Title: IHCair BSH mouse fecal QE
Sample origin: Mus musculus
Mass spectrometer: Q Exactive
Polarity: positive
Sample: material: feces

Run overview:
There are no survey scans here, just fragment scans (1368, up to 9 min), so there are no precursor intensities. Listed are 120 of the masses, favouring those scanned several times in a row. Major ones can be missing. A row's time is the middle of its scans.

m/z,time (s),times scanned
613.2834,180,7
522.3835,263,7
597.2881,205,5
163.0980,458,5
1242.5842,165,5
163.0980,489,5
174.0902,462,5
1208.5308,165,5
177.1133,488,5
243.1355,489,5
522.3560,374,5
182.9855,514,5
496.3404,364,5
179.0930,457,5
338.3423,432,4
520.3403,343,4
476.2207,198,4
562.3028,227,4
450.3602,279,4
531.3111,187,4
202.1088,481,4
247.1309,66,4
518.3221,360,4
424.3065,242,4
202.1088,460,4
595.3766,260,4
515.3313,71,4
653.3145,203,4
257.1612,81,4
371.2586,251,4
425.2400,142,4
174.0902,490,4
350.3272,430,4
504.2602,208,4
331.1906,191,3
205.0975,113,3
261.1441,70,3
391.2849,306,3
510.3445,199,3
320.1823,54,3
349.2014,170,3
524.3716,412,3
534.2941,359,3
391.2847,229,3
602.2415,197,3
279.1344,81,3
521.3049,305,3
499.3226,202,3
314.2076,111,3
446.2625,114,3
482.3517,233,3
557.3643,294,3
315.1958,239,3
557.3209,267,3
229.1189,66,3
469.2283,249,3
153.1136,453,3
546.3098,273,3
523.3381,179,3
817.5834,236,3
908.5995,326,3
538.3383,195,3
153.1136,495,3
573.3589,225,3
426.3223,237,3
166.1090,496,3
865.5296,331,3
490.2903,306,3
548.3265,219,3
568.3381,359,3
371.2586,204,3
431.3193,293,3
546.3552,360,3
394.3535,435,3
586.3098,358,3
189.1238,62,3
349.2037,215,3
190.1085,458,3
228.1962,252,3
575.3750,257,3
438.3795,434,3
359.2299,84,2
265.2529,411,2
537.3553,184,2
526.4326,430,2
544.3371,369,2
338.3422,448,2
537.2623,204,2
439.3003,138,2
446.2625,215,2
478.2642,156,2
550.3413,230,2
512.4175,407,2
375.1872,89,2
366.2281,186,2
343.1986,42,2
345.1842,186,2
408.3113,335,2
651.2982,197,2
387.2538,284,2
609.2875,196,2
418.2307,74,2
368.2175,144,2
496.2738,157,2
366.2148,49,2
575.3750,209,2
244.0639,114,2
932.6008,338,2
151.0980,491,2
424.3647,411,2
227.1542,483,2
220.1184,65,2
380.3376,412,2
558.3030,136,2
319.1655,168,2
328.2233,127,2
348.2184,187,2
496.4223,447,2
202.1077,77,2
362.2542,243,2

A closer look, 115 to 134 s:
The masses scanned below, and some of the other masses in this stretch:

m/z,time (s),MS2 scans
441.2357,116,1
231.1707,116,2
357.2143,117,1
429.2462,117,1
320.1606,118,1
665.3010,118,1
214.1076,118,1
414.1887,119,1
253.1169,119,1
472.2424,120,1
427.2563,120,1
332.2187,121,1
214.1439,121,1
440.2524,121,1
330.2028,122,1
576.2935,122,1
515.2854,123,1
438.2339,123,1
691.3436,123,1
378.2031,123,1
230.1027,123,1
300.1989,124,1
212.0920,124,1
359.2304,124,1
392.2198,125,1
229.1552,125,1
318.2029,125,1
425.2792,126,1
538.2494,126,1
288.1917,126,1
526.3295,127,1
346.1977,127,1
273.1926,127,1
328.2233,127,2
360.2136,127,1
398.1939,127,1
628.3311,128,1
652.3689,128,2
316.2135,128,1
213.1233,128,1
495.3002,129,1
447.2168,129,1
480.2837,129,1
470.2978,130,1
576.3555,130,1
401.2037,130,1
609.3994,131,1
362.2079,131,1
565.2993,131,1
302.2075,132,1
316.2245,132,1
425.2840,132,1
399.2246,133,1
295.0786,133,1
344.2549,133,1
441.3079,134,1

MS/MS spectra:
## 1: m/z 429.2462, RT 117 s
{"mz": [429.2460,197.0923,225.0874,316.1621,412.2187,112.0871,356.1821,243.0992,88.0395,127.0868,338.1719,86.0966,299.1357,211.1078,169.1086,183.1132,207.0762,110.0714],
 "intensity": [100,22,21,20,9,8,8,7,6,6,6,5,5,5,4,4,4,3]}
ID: Neutral losses: NH3 to 412.2187. By mass alone: 169.1086 C7H13N4O+, 127.0868 C6H11N2O+, 112.0871 C5H10N3+, 110.0714 C5H8N3+, 88.0395 C3H6NO2+, 86.0966 C5H12N+. Commonly read as 110.0714 (histidine immonium), 86.0966 (leucine or isoleucine immonium), though other structures fit.

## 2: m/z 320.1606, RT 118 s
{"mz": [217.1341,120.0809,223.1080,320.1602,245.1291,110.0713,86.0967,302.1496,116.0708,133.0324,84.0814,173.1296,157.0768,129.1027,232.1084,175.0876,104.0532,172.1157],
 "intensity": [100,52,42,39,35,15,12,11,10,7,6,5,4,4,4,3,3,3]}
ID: [M+H]+ of C16H21N3O4; a weak lead is Pro-Phe-Gly, O=C(O)CNC(=O)C(Cc1ccccc1)NC(=O)C1CCCN1 or something close to it. Confidence 0.67.
Assigned peaks: m/z 320.1602 C16H22N3O4+ (precursor); m/z 302.1496 C16H20N3O3+ (loss of H2O); m/z 245.1291 C14H17N2O2+ (loss of C2H5NO2); m/z 223.1080 C11H15N2O3+ (loss of C5H7NO); m/z 217.1341 C13H17N2O+ (loss of C3H5NO3); m/z 173.1296 C8H17N2O2+ (loss of C8H5NO2); m/z 120.0809 C8H10N+; m/z 116.0708 C5H10NO2+; m/z 110.0713 C5H8N3+; m/z 86.0967 C5H12N+; m/z 84.0814 C5H10N+

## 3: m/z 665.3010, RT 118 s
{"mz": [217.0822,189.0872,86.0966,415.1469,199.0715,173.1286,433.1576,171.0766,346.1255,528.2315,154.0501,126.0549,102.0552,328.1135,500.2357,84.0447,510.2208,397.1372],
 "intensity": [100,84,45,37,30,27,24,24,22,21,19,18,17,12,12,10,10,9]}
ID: C26H45N6O14+; most likely C26H44N6O14 as [M+H]+. No structure assigned. Confidence 0.97. Class: Polypeptides.
Assigned peaks: m/z 510.2208 C21H36NO13+ (loss of C5H9N5O); m/z 346.1255 C13H20N3O8+; m/z 217.0822 C8H13N2O5+; m/z 199.0715 C8H11N2O4+; m/z 189.0872 C7H13N2O4+; m/z 173.1286 C8H17N2O2+; m/z 171.0766 C7H11N2O3+; m/z 154.0501 C7H8NO3+; m/z 126.0549 C6H8NO2+; m/z 102.0552 C4H8NO2+; m/z 86.0966 C5H12N+; m/z 84.0447 C4H6NO+

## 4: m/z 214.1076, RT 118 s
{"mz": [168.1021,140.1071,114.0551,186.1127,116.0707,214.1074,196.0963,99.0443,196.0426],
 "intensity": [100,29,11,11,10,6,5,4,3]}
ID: The ion is C10H16NO4+. Confidence 1.00.
Assigned peaks: m/z 214.1074 C10H16NO4+ (precursor); m/z 196.0963 C10H14NO3+ (loss of H2O); m/z 186.1127 C9H16NO3+ (loss of CO); m/z 168.1021 C9H14NO2+ (loss of CH2O2); m/z 140.1071 C8H14NO+ (loss of C2H2O3); m/z 116.0707 C5H10NO2+ (loss of C5H6O2); m/z 114.0551 C5H8NO2+ (loss of C5H8O2)

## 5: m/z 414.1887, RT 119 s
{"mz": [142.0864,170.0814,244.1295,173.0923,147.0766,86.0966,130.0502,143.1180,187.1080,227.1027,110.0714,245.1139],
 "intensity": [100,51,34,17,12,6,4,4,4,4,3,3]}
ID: Tentative formulas, best first: C18H28N3O8+, score 0.15. By mass alone: 173.0923 C7H13N2O3+, 170.0814 C8H12NO3+, 147.0766 C5H11N2O3+, 142.0864 C7H12NO2+, 86.0966 C5H12N+.

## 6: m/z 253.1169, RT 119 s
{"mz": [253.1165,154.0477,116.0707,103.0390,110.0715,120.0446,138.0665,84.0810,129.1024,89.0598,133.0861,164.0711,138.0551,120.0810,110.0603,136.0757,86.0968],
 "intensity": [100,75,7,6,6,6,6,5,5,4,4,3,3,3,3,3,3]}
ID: C10H18N2NaO4+; most likely C10H18N2O4 as [M+Na]+. No structure assigned. Confidence 0.95.
Assigned peaks: m/z 253.1165 C10H18N2NaO4+ (precursor); m/z 164.0711 C9H10NO2+; m/z 154.0477 C5H9NNaO3+ (loss of C5H9NO); m/z 138.0551 C7H8NO2+; m/z 133.0861 C6H13O3+ (loss of C4H5N2NaO); m/z 129.1024 C6H13N2O+ (loss of C4H5NaO3); m/z 120.0446 C7H6NO+; m/z 116.0707 C5H10NO2+ (loss of C5H8NNaO2); m/z 103.0390 C4H7O3+ (loss of C6H11N2NaO); m/z 89.0598 C4H9O2+ (loss of C6H9N2NaO2); m/z 84.0810 C5H10N+ (loss of C5H8NNaO4)

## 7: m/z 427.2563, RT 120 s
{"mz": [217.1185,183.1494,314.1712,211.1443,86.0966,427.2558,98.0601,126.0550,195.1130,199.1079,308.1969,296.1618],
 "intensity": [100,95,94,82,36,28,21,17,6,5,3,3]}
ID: C20H35N4O6+; most likely C20H34N4O6 as [M+H]+. No structure assigned. Confidence 1.00.
Chance of each structure for C20H34N4O6 [M+H]+: 0.12 CC(C)CC(N)C(=O)N1CCCC1C(=O)N1CCCC1C(=O)NC(C(=O)O)C(C)O (in silico); 0.08 CCC(C)C(N)C(=O)N1CCCC1C(=O)N1CCCC1C(=O)NC(C(=O)O)C(C)O (in silico); 0.80 something else
Assigned peaks: m/z 427.2558 C20H35N4O6+ (precursor); m/z 314.1712 C14H24N3O5+ (loss of C6H11NO); m/z 217.1185 C9H17N2O4+; m/z 211.1443 C11H19N2O2+; m/z 199.1079 C9H15N2O3+; m/z 195.1130 C10H15N2O2+; m/z 183.1494 C10H19N2O+; m/z 126.0550 C6H8NO2+; m/z 98.0601 C5H8NO+; m/z 86.0966 C5H12N+

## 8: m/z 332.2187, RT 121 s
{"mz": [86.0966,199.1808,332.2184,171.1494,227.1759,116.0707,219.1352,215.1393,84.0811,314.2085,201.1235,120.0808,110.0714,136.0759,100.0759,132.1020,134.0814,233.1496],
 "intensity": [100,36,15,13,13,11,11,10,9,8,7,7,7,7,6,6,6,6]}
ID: C15H30N3O5+; most likely C15H29N3O5 as [M+H]+. No structure assigned. Confidence 0.94.
Assigned peaks: m/z 332.2184 C15H30N3O5+ (precursor); m/z 314.2085 C15H28N3O4+ (loss of H2O); m/z 233.1496 C10H21N2O4+ (loss of C5H9NO); m/z 227.1759 C12H23N2O2+ (loss of C3H7NO3); m/z 219.1352 C9H19N2O4+ (loss of C6H11NO); m/z 215.1393 C10H19N2O3+ (loss of C5H11NO2); m/z 201.1235 C9H17N2O3+ (loss of C6H13NO2); m/z 199.1808 C11H23N2O+ (loss of C4H7NO4); m/z 171.1494 C9H19N2O+ (loss of C6H11NO4); m/z 136.0759 C8H10NO+; m/z 134.0814 C5H12NO3+ (loss of C10H18N2O2); m/z 132.1020 C6H14NO2+; m/z 120.0808 C8H10N+; m/z 116.0707 C5H10NO2+; m/z 110.0714 C5H8N3+; m/z 100.0759 C5H10NO+; m/z 86.0966 C5H12N+; m/z 84.0811 C5H10N+

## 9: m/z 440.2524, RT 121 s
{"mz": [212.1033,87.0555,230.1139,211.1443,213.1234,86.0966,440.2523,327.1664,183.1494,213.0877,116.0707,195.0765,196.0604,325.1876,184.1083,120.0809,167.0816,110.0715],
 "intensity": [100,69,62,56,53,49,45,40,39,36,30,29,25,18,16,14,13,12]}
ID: C20H34N5O6+; most likely C20H33N5O6 as [M+H]+. No structure assigned. Confidence 0.96.
Chance of each structure for C20H33N5O6 [M+H]+: 0.06 CC(C)CC(N)C(=O)N1CCCC1C(=O)NC(CC(N)=O)C(=O)N1CCCC1C(=O)O (in silico); 0.04 CCC(C)C(N)C(=O)N1CCCC1C(=O)NC(CC(N)=O)C(=O)N1CCCC1C(=O)O (in silico); 0.90 something else
Assigned peaks: m/z 440.2523 C20H34N5O6+ (precursor); m/z 327.1664 C14H23N4O5+ (loss of C6H11NO); m/z 325.1876 C15H25N4O4+ (loss of C5H9NO2); m/z 230.1139 C9H16N3O4+; m/z 213.1234 C10H17N2O3+; m/z 213.0877 C9H13N2O4+; m/z 212.1033 C9H14N3O3+; m/z 211.1443 C11H19N2O2+; m/z 196.0604 C9H10NO4+; m/z 195.0765 C9H11N2O3+; m/z 184.1083 C8H14N3O2+; m/z 183.1494 C10H19N2O+; m/z 167.0816 C8H11N2O2+; m/z 120.0809 C8H10N+; m/z 116.0707 C5H10NO2+; m/z 110.0715 C5H8N3+; m/z 87.0555 C3H7N2O+; m/z 86.0966 C5H12N+

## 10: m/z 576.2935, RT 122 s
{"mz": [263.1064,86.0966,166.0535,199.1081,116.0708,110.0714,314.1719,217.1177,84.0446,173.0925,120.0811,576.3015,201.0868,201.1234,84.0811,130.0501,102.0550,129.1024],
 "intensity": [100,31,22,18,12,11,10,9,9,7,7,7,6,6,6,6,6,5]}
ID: By mass alone: 173.0925 C7H13N2O3+, 130.0501 C5H8NO3+, 120.0811 C8H10N+, 116.0708 C5H10NO2+, 110.0714 C5H8N3+, 102.0550 C4H8NO2+, 86.0966 C5H12N+, 84.0811 C5H10N+, 84.0446 C4H6NO+. Commonly read as 86.0966 (leucine or isoleucine immonium), though other structures fit.

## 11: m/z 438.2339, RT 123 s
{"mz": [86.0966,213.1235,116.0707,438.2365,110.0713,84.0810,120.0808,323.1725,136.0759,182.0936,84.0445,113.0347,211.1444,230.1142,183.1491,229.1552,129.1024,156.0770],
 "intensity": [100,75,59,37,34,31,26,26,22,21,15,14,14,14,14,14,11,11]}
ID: Ion formula probably C20H32N5O6+. Another ion of the same compound would help confirm this. Confidence 0.53.
Assigned peaks: m/z 438.2365 C20H32N5O6+ (precursor); m/z 323.1725 C15H23N4O4+ (loss of C5H9NO2); m/z 230.1142 C9H16N3O4+; m/z 229.1552 C11H21N2O3+; m/z 213.1235 C10H17N2O3+; m/z 211.1444 C11H19N2O2+; m/z 183.1491 C10H19N2O+; m/z 156.0770 C6H10N3O2+; m/z 136.0759 C8H10NO+; m/z 129.1024 C6H13N2O+; m/z 120.0808 C8H10N+; m/z 116.0707 C5H10NO2+; m/z 113.0347 C4H5N2O2+; m/z 110.0713 C5H8N3+; m/z 86.0966 C5H12N+; m/z 84.0810 C5H10N+; m/z 84.0445 C4H6NO+

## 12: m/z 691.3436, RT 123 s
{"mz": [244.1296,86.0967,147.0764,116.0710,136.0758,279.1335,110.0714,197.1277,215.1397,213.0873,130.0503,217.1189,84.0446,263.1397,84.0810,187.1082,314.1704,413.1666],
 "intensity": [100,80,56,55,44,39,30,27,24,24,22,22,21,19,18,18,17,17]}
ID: By mass alone: 147.0764 C5H11N2O3+, 136.0758 C8H10NO+, 130.0503 C5H8NO3+, 116.0710 C5H10NO2+, 110.0714 C5H8N3+, 86.0967 C5H12N+, 84.0810 C5H10N+, 84.0446 C4H6NO+. Commonly read as 136.0758 (tyrosine immonium), 110.0714 (histidine immonium), 86.0967 (leucine or isoleucine immonium), though other structures fit.

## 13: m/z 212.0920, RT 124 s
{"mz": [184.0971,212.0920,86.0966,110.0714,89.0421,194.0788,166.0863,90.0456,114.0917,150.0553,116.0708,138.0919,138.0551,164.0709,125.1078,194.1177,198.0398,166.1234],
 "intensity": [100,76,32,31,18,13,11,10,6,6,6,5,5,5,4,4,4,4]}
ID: The ion is C10H14NO4+. Confidence 0.99.
Assigned peaks: m/z 212.0920 C10H14NO4+ (precursor); m/z 184.0971 C9H14NO3+ (loss of CO); m/z 166.0863 C9H12NO2+ (loss of CH2O2); m/z 164.0709 C9H10NO2+ (loss of CH4O2); m/z 150.0553 C8H8NO2+ (loss of C2H6O2); m/z 138.0919 C8H12NO+ (loss of C2H2O3); m/z 138.0551 C7H8NO2+ (loss of C3H6O2); m/z 116.0708 C5H10NO2+ (loss of C5H4O2); m/z 114.0917 C6H12NO+ (loss of C4H2O3); m/z 90.0456 C7H6+•

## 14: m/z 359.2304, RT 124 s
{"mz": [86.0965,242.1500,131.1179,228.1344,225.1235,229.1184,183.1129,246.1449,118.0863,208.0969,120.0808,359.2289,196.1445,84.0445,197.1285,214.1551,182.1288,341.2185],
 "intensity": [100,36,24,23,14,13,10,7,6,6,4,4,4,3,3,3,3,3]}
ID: C16H31N4O5+; most likely C16H30N4O5 as [M+H]+. No structure assigned. Confidence 1.00. Class: Carboxylic acids and derivatives.
Chance of each structure for C16H30N4O5 [M+H]+: 0.19 Ile-Gln-Val, CCC(C)C(N)C(=O)NC(CCC(N)=O)C(=O)NC(C(=O)O)C(C)C; 0.11 Leu-Gln-Val, CC(C)CC(N)C(=O)NC(CCC(N)=O)C(=O)NC(C(=O)O)C(C)C; 0.70 something else
Assigned peaks: m/z 359.2289 C16H31N4O5+ (precursor); m/z 246.1449 C10H20N3O4+ (loss of C6H11NO); m/z 242.1500 C11H20N3O3+ (loss of C5H11NO2); m/z 229.1184 C10H17N2O4+ (loss of C6H14N2O); m/z 228.1344 C10H18N3O3+ (loss of C6H13NO2); m/z 225.1235 C11H17N2O3+ (loss of C5H14N2O2); m/z 183.1129 C9H15N2O2+ (loss of C7H16N2O3); m/z 131.1179 C6H15N2O+; m/z 118.0863 C5H12NO2+; m/z 86.0965 C5H12N+

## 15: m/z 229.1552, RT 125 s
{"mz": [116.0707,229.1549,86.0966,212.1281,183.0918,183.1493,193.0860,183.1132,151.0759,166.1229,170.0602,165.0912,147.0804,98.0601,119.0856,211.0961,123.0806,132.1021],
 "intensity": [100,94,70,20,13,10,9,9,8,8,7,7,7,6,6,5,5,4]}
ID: The ion is C11H21N2O3+. Confidence 1.00. Class: Carboxylic acids and derivatives.
Assigned peaks: m/z 229.1549 C11H21N2O3+ (precursor); m/z 212.1281 C11H18NO3+ (loss of NH3); m/z 183.1493 C10H19N2O+ (loss of CH2O2); m/z 183.1132 C9H15N2O2+ (loss of C2H6O); m/z 166.1229 C10H16NO+ (loss of CH5NO2); m/z 165.0912 C10H13O2+; m/z 151.0759 C9H11O2+; m/z 147.0804 C10H11O+; m/z 132.1021 C6H14NO2+ (loss of C5H7NO); m/z 123.0806 C8H11O+ (loss of C3H10N2O2); m/z 119.0856 C9H11+; m/z 116.0707 C5H10NO2+ (loss of C6H11NO); m/z 98.0601 C5H8NO+ (loss of C6H13NO2); m/z 86.0966 C5H12N+ (loss of C6H9NO3)

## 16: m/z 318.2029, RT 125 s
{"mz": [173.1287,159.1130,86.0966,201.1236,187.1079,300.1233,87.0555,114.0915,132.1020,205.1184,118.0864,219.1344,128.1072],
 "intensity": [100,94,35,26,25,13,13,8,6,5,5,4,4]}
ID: C14H28N3O5+; most likely C14H27N3O5 as [M+H]+. No structure assigned. Confidence 0.95. Class: Carboxylic acids and derivatives.
Chance of each structure for C14H27N3O5 [M+H]+: 0.25 Ser-Val-Leu, CC(C)CC(NC(=O)C(NC(=O)C(N)CO)C(C)C)C(=O)O; 0.12 Ser-Val-Ile, CCC(C)C(NC(=O)C(NC(=O)C(N)CO)C(C)C)C(=O)O; 0.63 something else
Assigned peaks: m/z 219.1344 C9H19N2O4+ (loss of C5H9NO); m/z 205.1184 C8H17N2O4+ (loss of C6H11NO); m/z 201.1236 C9H17N2O3+ (loss of C5H11NO2); m/z 187.1079 C8H15N2O3+ (loss of C6H13NO2); m/z 173.1287 C8H17N2O2+ (loss of C6H11NO3); m/z 159.1130 C7H15N2O2+ (loss of C7H13NO3); m/z 132.1020 C6H14NO2+ (loss of C8H14N2O3); m/z 118.0864 C5H12NO2+; m/z 114.0915 C6H12NO+; m/z 87.0555 C3H7N2O+; m/z 86.0966 C5H12N+

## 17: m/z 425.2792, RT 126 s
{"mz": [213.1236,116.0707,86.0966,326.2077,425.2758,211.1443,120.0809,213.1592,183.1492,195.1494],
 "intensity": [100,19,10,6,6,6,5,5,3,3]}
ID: Tentative formulas, best first: C26H37N2O3+, score 0.20. By mass alone: 120.0809 C8H10N+, 116.0707 C5H10NO2+, 86.0966 C5H12N+.

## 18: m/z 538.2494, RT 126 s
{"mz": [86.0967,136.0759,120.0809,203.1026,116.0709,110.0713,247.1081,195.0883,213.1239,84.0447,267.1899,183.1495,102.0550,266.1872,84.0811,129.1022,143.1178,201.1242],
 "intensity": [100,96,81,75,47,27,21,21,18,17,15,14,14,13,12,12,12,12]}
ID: By mass alone: 136.0759 C8H10NO+, 120.0809 C8H10N+, 116.0709 C5H10NO2+, 110.0713 C5H8N3+, 102.0550 C4H8NO2+, 86.0967 C5H12N+, 84.0811 C5H10N+, 84.0447 C4H6NO+. Commonly read as 136.0759 (tyrosine immonium), 120.0809 (phenylalanine immonium), 110.0713 (histidine immonium), though other structures fit.

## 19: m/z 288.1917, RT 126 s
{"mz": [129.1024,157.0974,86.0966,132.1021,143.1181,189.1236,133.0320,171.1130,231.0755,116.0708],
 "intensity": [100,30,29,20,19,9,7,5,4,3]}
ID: C13H26N3O4+; most likely C13H25N3O4 as [M+H]+. No structure assigned. Confidence 0.96.
Chance of each structure for C13H25N3O4 [M+H]+: 0.10 Gly-Val-Leu, CC(C)CC(NC(=O)C(NC(=O)CN)C(C)C)C(=O)O; 0.08 Gly-Leu-Val, CC(C)CC(NC(=O)CN)C(=O)NC(C(=O)O)C(C)C; 0.07 Leu-Gly-Val, CC(C)CC(N)C(=O)NCC(=O)NC(C(=O)O)C(C)C; 0.06 Gly-Ile-Val, CCC(C)C(NC(=O)CN)C(=O)NC(C(=O)O)C(C)C; 0.05 Gly-Val-Ile, CCC(C)C(NC(=O)C(NC(=O)CN)C(C)C)C(=O)O; 0.64 something else
Assigned peaks: m/z 189.1236 C8H17N2O3+ (loss of C5H9NO); m/z 171.1130 C8H15N2O2+ (loss of C5H11NO2); m/z 157.0974 C7H13N2O2+ (loss of C6H13NO2); m/z 143.1181 C7H15N2O+ (loss of C6H11NO3); m/z 132.1021 C6H14NO2+ (loss of C7H12N2O2); m/z 129.1024 C6H13N2O+ (loss of C7H13NO3); m/z 86.0966 C5H12N+

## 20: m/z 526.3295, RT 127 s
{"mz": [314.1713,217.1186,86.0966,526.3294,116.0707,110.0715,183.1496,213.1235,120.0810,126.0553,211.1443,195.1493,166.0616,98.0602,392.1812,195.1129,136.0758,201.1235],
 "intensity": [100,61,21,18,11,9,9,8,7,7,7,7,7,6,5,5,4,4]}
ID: By mass alone: 126.0553 C6H8NO2+, 120.0810 C8H10N+, 116.0707 C5H10NO2+, 110.0715 C5H8N3+, 98.0602 C5H8NO+, 86.0966 C5H12N+. Commonly read as 86.0966 (leucine or isoleucine immonium), though other structures fit.

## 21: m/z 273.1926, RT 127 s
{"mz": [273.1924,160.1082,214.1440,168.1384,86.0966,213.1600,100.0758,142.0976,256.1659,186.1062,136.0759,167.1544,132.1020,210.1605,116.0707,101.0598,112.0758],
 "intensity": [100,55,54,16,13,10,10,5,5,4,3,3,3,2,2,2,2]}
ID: C12H25N4O3+; most likely C12H24N4O3 as [M+H]+. No structure assigned. Confidence 0.96. Class: Carboxylic acids and derivatives.
Chance of each structure for C12H24N4O3 [M+H]+: 0.18 CCC(C)C(NC(=O)CCCCNC(=N)N)C(=O)O (in silico); 0.04 CC(C)CC(NC(=O)CCCCNC(=N)N)C(=O)O (in silico); 0.78 something else
Assigned peaks: m/z 273.1924 C12H25N4O3+ (precursor); m/z 256.1659 C12H22N3O3+ (loss of NH3); m/z 214.1440 C11H20NO3+ (loss of CH5N3); m/z 213.1600 C11H21N2O2+ (loss of CH4N2O); m/z 210.1605 C11H20N3O+ (loss of CH5NO2); m/z 168.1384 C10H18NO+ (loss of C2H7N3O2); m/z 167.1544 C10H19N2+ (loss of C2H6N2O3); m/z 160.1082 C6H14N3O2+ (loss of C6H11NO); m/z 142.0976 C6H12N3O+ (loss of C6H13NO2); m/z 136.0759 C8H10NO+; m/z 132.1020 C6H14NO2+ (loss of C6H11N3O); m/z 116.0707 C5H10NO2+ (loss of C7H15N3O); m/z 100.0758 C5H10NO+ (loss of C7H15N3O2); m/z 86.0966 C5H12N+ (loss of C7H13N3O3)

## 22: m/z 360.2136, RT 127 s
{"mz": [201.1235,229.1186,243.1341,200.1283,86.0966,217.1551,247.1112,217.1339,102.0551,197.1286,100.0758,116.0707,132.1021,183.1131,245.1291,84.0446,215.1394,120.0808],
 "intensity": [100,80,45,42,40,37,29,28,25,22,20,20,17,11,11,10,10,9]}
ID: C16H30N3O6+; most likely C16H29N3O6 as [M+H]+. No structure assigned. Confidence 0.96.
Assigned peaks: m/z 245.1291 C14H17N2O2+; m/z 243.1341 C11H19N2O4+ (loss of C5H11NO2); m/z 229.1186 C10H17N2O4+ (loss of C6H13NO2); m/z 217.1551 C10H21N2O3+ (loss of C6H9NO3); m/z 217.1339 C13H17N2O+; m/z 215.1394 C10H19N2O3+ (loss of C6H11NO3); m/z 201.1235 C9H17N2O3+ (loss of C7H13NO3); m/z 200.1283 C10H18NO3+ (loss of C6H12N2O3); m/z 197.1286 C10H17N2O2+ (loss of C6H13NO4); m/z 183.1131 C9H15N2O2+ (loss of C7H15NO4); m/z 132.1021 C6H14NO2+; m/z 120.0808 C8H10N+; m/z 116.0707 C5H10NO2+; m/z 102.0551 C4H8NO2+; m/z 100.0758 C5H10NO+; m/z 86.0966 C5H12N+; m/z 84.0446 C4H6NO+

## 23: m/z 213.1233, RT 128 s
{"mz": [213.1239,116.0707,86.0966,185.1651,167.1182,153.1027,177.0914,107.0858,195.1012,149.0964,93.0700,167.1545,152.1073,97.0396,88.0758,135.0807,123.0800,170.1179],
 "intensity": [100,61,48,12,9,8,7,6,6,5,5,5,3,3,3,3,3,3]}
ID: [M+H]+ of C10H16N2O3; a weak lead is Pro-Pro, O=C(O)C1CCCN1C(=O)C1CCCN1 or something close to it. Confidence 0.54.
Assigned peaks: m/z 213.1239 C10H17N2O3+ (precursor); m/z 170.1179 C9H16NO2+ (loss of HNCO); m/z 167.1182 C9H15N2O+ (loss of CH2O2); m/z 153.1027 C8H13N2O+ (loss of C2H4O2); m/z 152.1073 C9H14NO+ (loss of CH3NO2); m/z 135.0807 C9H11O+ (loss of CH6N2O2); m/z 123.0800 C8H11O+ (loss of C2H6N2O2); m/z 116.0707 C5H10NO2+ (loss of C5H7NO); m/z 107.0858 C8H11+ (loss of C2H6N2O3); m/z 97.0396 C4H5N2O+ (loss of C6H12O2); m/z 93.0700 C7H9+ (loss of C3H8N2O3); m/z 88.0758 C4H10NO+ (loss of C6H7NO2); m/z 86.0966 C5H12N+ (loss of C5H5NO3)

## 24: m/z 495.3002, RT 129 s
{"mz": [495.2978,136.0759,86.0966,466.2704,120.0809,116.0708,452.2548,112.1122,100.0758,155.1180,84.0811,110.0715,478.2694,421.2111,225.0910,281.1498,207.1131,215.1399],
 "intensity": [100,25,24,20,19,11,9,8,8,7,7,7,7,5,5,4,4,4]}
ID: Tentative formulas, best first: C21H39N10O2S+, score 0.12. By mass alone: 155.1180 C8H15N2O+, 136.0759 C8H10NO+, 120.0809 C8H10N+, 116.0708 C5H10NO2+, 112.1122 C7H14N+, 110.0715 C5H8N3+, 100.0758 C5H10NO+, 86.0966 C5H12N+, 84.0811 C5H10N+. Commonly read as 136.0759 (tyrosine immonium), 120.0809 (phenylalanine immonium), 110.0715 (histidine immonium), though other structures fit.

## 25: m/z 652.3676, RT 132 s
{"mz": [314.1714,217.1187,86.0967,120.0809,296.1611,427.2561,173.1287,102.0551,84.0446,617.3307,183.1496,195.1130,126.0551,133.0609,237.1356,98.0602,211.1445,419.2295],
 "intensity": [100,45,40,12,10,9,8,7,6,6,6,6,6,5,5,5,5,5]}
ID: C30H50N7O9+; most likely C30H46N6O9 as [M+NH4]+. No structure assigned. Confidence 0.95.
Assigned peaks: m/z 617.3307 C30H45N6O8+ (loss of H2O + NH3); m/z 427.2561 C20H35N4O6+; m/z 237.1356 C11H17N4O2+; m/z 217.1187 C9H17N2O4+; m/z 211.1445 C11H19N2O2+; m/z 195.1130 C10H15N2O2+; m/z 183.1496 C10H19N2O+; m/z 173.1287 C8H17N2O2+; m/z 133.0609 C4H9N2O3+; m/z 126.0551 C6H8NO2+; m/z 120.0809 C8H10N+; m/z 102.0551 C4H8NO2+; m/z 98.0602 C5H8NO+; m/z 86.0967 C5H12N+; m/z 84.0446 C4H6NO+

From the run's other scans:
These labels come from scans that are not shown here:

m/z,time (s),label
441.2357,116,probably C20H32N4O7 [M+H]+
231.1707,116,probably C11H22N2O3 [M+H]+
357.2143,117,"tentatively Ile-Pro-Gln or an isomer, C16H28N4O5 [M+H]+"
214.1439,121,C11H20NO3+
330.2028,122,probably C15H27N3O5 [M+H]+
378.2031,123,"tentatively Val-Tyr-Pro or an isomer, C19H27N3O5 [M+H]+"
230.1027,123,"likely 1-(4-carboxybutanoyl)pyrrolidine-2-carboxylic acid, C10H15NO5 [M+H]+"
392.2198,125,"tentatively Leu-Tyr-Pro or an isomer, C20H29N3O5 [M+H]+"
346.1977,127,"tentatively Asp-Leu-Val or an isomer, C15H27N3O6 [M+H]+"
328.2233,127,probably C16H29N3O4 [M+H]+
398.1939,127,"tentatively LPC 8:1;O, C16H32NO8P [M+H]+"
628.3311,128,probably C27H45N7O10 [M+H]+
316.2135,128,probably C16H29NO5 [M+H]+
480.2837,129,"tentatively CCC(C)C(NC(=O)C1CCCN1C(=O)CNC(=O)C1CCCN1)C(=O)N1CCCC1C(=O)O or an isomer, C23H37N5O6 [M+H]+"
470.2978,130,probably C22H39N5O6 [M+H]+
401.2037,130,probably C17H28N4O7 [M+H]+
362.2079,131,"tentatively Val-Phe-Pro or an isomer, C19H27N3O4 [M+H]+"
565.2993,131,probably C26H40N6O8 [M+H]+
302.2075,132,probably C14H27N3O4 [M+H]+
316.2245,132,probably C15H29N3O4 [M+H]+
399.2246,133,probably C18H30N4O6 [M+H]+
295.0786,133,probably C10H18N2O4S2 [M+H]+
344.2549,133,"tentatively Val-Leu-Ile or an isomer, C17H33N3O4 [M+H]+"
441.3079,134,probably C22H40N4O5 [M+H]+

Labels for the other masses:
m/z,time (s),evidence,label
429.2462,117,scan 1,no label
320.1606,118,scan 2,"tentatively Pro-Phe-Gly or an isomer, C16H21N3O4 [M+H]+"
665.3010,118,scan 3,probably C26H44N6O14 [M+H]+
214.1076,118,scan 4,C10H16NO4+
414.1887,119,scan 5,no label
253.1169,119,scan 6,probably C10H18N2O4 [M+Na]+
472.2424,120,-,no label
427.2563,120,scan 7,probably C20H34N4O6 [M+H]+
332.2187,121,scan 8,probably C15H29N3O5 [M+H]+
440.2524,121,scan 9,probably C20H33N5O6 [M+H]+
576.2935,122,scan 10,no label
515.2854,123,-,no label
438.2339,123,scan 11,tentatively C20H32N5O6+
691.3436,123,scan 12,no label
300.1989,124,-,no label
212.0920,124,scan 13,C10H14NO4+
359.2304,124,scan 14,probably C16H30N4O5 [M+H]+
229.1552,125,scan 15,C11H21N2O3+
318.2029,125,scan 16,probably C14H27N3O5 [M+H]+
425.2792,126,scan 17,no label
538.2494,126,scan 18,no label
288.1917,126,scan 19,probably C13H25N3O4 [M+H]+
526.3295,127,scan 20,no label
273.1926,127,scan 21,probably C12H24N4O3 [M+H]+
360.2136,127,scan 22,probably C16H29N3O6 [M+H]+
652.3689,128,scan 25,probably C30H46N6O9 [M+NH4]+
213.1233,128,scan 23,"tentatively Pro-Pro or an isomer, C10H16N2O3 [M+H]+"
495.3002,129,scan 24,no label
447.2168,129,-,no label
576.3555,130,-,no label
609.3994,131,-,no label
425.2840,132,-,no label